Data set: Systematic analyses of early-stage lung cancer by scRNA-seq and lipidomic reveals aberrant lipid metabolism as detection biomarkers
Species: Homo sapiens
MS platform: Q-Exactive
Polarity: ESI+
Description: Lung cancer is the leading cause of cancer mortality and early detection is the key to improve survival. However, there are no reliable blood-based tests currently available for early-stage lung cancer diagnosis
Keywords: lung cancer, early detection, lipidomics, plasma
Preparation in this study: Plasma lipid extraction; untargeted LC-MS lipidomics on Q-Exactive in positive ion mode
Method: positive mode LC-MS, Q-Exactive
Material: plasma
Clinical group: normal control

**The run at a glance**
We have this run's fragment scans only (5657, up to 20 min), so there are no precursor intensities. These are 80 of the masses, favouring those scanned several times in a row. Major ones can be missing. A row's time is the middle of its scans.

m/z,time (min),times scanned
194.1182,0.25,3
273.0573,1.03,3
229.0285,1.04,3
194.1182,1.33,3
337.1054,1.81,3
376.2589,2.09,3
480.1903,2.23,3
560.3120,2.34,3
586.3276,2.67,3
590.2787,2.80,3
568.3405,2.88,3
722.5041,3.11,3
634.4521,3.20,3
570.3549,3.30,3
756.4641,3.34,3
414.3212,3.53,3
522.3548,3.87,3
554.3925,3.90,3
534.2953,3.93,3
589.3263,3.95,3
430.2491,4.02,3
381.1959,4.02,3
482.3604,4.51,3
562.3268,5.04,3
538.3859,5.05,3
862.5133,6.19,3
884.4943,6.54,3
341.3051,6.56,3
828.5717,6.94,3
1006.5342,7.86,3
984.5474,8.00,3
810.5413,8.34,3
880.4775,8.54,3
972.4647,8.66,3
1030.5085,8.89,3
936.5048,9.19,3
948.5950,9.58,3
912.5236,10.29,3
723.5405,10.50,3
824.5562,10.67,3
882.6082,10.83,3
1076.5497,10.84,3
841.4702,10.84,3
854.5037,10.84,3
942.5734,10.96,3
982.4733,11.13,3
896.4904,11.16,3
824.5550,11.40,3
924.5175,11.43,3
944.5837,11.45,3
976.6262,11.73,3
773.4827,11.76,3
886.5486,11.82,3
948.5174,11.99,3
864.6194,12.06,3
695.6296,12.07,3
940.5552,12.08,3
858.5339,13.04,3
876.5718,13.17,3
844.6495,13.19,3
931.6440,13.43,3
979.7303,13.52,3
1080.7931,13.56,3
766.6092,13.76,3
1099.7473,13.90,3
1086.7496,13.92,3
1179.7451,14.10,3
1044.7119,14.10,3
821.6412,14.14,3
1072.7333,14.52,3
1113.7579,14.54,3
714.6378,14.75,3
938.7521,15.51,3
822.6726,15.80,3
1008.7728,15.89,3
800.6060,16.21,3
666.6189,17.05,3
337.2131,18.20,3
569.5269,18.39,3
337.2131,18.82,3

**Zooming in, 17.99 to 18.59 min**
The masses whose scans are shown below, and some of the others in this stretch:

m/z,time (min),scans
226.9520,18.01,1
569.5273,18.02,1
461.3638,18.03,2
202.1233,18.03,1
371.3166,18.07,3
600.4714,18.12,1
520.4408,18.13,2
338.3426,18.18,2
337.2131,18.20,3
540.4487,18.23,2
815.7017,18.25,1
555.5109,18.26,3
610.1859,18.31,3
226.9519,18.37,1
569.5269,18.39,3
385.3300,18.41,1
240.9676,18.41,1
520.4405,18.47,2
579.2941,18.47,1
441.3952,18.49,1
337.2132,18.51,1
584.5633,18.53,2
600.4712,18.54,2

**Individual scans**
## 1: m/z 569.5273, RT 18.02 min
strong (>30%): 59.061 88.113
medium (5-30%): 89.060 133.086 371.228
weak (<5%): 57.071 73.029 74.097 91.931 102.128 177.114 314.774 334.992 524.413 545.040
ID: Best ion formula, uncertain: C34H69N2O4+. This ion alone may not settle the call. Estimated probability 0.83.
Peaks: 59.061 = C2H7N2+; 88.113 = C5H14N+

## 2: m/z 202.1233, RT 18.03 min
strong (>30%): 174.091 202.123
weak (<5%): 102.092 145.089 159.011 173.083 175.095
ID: [M+H]+ of C13H15NO; best candidate, uncertain: 6-ethoxy-2,4-dimethylquinoline, CCOc1ccc2nc(C)cc(C)c2c1. Estimated probability 0.66.
Candidates for C13H15NO [M+H]+, with the chance of each: 66% 6-ethoxy-2,4-dimethylquinoline, CCOc1ccc2nc(C)cc(C)c2c1; 34% something else
Peaks: 174.091 = C11H12NO+; 202.123 = C13H16NO+ precursor

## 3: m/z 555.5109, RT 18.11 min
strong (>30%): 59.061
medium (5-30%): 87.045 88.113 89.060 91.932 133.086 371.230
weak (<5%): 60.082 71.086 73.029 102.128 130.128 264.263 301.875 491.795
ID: Fragments with one fitting formula: 89.060 C4H9O2+, 88.113 C5H14N+, 87.045 C4H7O2+, 59.061 C2H7N2+.

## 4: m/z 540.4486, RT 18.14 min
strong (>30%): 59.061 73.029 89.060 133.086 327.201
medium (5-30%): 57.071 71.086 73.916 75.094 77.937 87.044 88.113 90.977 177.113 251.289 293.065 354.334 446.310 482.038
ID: Best ion formula, uncertain: C28H62NO8+. Estimated probability 0.54.
Peaks: 57.071 = C4H9+; 71.086 = C5H11+; 73.029 = C3H5O2+; 87.044 = C4H7O2+; 327.201 = C14H31O8+

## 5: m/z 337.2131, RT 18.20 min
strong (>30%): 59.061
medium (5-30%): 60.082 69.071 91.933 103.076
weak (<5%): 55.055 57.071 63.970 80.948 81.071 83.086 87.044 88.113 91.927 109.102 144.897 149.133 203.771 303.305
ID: Ranked ion formulas (unconfirmed): C18H29N2O4+ 0.60. Top candidate: [M+H]+ of C18H28N2O4. If C18H29N2O4+: assigned product ions: 103.076 C5H11O2+, 88.113 C5H14N+, 69.071 C5H9+, 60.082 C3H10N+, 59.061 C2H7N2+.

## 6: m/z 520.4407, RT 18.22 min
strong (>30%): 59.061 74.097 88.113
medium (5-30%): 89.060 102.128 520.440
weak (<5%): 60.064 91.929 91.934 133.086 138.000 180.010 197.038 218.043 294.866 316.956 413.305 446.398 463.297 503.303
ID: Fragments with one fitting formula: 102.128 C6H16N+, 89.060 C4H9O2+, 88.113 C5H14N+, 74.097 C4H12N+, 59.061 C2H7N2+.

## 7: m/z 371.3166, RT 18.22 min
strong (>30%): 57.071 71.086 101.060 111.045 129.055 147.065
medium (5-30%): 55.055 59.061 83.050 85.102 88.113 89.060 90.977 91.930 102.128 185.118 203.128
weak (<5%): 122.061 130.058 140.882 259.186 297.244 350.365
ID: Likely Di(2-ethylhexyl) adipate, CCCCC(CC)COC(=O)CCCCC(=O)OCC(CC)CCCC or a close isomer (C22H42O4, [M+H]+). Estimated probability 0.87. Likely class: Fatty Acyls.
Candidates for C22H42O4 [M+H]+, with the chance of each: 43% Di(2-ethylhexyl) adipate, CCCCC(CC)COC(=O)CCCCC(=O)OCC(CC)CCCC; 57% something else
Peaks: 55.055 = C4H7+; 57.071 = C4H9+; 71.086 = C5H11+; 83.050 = C5H7O+; 85.102 = C6H13+; 101.060 = C5H9O2+; 111.045 = C6H7O2+; 129.055 = C6H9O3+; 147.065 = C6H11O4+; 185.118 = C10H17O3+; 203.128 = C10H19O4+

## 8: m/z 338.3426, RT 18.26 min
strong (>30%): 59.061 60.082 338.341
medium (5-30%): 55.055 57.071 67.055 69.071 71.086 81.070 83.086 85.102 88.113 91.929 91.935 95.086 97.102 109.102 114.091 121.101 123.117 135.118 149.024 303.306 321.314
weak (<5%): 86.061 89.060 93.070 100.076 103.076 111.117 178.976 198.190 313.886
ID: Ion C22H44NO+, likely [M+H]+ of C22H43NO; structure open. Estimated probability 0.80.
Peaks: 55.055 = C4H7+; 57.071 = C4H9+; 60.082 = C3H10N+; 67.055 = C5H7+; 69.071 = C5H9+; 71.086 = C5H11+; 81.070 = C6H9+; 83.086 = C6H11+; 85.102 = C6H13+; 88.113 = C5H14N+; 93.070 = C7H9+; 95.086 = C7H11+; 97.102 = C7H13+; 100.076 = C5H10NO+; 109.102 = C8H13+; 111.117 = C8H15+; 114.091 = C6H12NO+; 121.101 = C9H13+; 123.117 = C9H15+; 135.118 = C10H15+; 303.306 = C22H39+; 321.314 = C22H41O+; 338.341 = C22H44NO+ precursor

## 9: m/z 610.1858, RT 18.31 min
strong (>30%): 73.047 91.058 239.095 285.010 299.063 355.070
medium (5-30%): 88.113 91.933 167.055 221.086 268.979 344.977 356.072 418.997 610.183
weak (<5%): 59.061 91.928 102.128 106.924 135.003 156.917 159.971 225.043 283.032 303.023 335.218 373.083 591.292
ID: Reads as siloxane background ion. Estimated probability 0.95.

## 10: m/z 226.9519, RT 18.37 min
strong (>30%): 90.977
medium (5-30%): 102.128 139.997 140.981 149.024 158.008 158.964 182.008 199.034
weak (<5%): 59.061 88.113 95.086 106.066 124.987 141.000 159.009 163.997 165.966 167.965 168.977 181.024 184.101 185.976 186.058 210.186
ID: Reads as salt cluster ion. Estimated probability 0.94.

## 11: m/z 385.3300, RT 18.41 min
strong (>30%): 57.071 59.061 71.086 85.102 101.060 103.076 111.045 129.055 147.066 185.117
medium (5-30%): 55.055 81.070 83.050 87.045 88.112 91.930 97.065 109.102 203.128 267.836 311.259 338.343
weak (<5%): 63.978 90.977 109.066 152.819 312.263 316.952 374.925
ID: Ion C23H45O4+, likely [M+H]+ of C23H44O4; structure open. Estimated probability 0.77.
Candidates for C23H44O4 [M+H]+, with the chance of each: 8% CCCCCCCCCCCCCOC(=O)CCCCC(=O)OCC(C)C (in silico); 3% CCCCCCCCCCCCCOC(=O)CCCCC(=O)OCCCC (in silico); 89% something else
Peaks: 55.055 = C4H7+; 57.071 = C4H9+; 71.086 = C5H11+; 81.070 = C6H9+; 83.050 = C5H7O+; 85.102 = C6H13+; 87.045 = C4H7O2+; 97.065 = C6H9O+; 101.060 = C5H9O2+; 103.076 = C5H11O2+; 109.066 = C7H9O+; 109.102 = C8H13+; 111.045 = C6H7O2+; 129.055 = C6H9O3+; 147.066 = C6H11O4+; 185.117 = C10H17O3+; 203.128 = C10H19O4+; 311.259 = C19H35O3+

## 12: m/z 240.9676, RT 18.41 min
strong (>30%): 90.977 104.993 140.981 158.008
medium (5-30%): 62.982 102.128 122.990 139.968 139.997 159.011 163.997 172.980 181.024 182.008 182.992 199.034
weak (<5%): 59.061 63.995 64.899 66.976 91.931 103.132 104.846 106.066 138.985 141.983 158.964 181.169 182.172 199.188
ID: Probably not a sample metabolite as such: salt cluster ion, C4H5O6Na4+. Estimated probability 0.95.

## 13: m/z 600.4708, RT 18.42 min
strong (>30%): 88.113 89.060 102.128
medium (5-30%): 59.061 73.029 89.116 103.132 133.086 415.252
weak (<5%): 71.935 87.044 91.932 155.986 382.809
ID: Fragments with one fitting formula: 102.128 C6H16N+, 89.060 C4H9O2+, 88.113 C5H14N+, 73.029 C3H5O2+, 59.061 C2H7N2+. Commonly read as 89.060 (polyethylene glycol unit), though other structures fit.

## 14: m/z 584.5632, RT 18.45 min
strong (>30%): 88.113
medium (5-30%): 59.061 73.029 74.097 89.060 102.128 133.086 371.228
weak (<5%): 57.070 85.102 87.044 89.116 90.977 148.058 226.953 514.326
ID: Fragments with one fitting formula: 102.128 C6H16N+, 89.060 C4H9O2+, 88.113 C5H14N+, 74.097 C4H12N+, 73.029 C3H5O2+, 59.061 C2H7N2+. Commonly read as 89.060 (polyethylene glycol unit), though other structures fit. Ranked ion formulas (unconfirmed): C36H74NO4+ 0.50.

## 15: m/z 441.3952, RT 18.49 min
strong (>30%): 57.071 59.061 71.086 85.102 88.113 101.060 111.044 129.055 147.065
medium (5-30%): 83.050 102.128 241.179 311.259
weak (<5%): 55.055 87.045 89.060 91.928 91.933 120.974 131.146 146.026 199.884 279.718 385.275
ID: Ion C27H53O4+, likely [M+H]+ of C27H52O4; structure open. Estimated probability 0.90.
Candidates for C27H52O4 [M+H]+, with the chance of each: 14% CCCCCCCCCCCCCOC(=O)CCCCC(=O)OCCCCCCCC (in silico); 86% something else
Peaks: 57.071 = C4H9+; 71.086 = C5H11+; 83.050 = C5H7O+; 85.102 = C6H13+; 87.045 = C4H7O2+; 101.060 = C5H9O2+; 111.044 = C6H7O2+; 129.055 = C6H9O3+; 147.065 = C6H11O4+; 241.179 = C14H25O3+; 311.259 = C19H35O3+

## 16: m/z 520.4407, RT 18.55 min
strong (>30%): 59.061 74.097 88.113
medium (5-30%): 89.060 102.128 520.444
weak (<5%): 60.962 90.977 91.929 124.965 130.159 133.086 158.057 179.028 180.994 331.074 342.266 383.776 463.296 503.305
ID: Fragments with one fitting formula: 102.128 C6H16N+, 89.060 C4H9O2+, 88.113 C5H14N+, 74.097 C4H12N+, 59.061 C2H7N2+.

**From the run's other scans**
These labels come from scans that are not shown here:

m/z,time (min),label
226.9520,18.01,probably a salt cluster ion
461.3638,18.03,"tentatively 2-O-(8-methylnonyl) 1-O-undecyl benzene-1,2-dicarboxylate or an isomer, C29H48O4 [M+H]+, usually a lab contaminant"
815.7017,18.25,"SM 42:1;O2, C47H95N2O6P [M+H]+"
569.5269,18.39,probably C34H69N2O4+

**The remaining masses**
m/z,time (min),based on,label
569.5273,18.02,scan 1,tentatively C34H69N2O4+
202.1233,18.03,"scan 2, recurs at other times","tentatively 6-ethoxy-2,4-dimethylquinoline, C13H15NO [M+H]+ (perhaps background, or a peak's tail)"
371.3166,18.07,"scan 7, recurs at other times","likely Di(2-ethylhexyl) adipate or an isomer, C22H42O4 [M+H]+, usually a lab contaminant (perhaps background, or a peak's tail)"
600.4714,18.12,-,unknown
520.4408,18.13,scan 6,unknown
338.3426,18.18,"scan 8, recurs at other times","probably C22H43NO [M+H]+ (perhaps background, or a peak's tail)"
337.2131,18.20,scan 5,unknown
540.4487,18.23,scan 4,tentatively C28H62NO8+
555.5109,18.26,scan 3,unknown
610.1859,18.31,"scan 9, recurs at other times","probably a siloxane background ion (perhaps background, or a peak's tail)"
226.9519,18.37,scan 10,probably a salt cluster ion
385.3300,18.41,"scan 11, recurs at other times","probably C23H44O4 [M+H]+ (perhaps background, or a peak's tail)"
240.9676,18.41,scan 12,probably a salt cluster ion
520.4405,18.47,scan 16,unknown
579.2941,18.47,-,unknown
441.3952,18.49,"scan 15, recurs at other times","probably C27H52O4 [M+H]+ (perhaps background, or a peak's tail)"
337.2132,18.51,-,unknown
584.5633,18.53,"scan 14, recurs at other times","unknown (perhaps background, or a peak's tail)"
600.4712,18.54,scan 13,unknown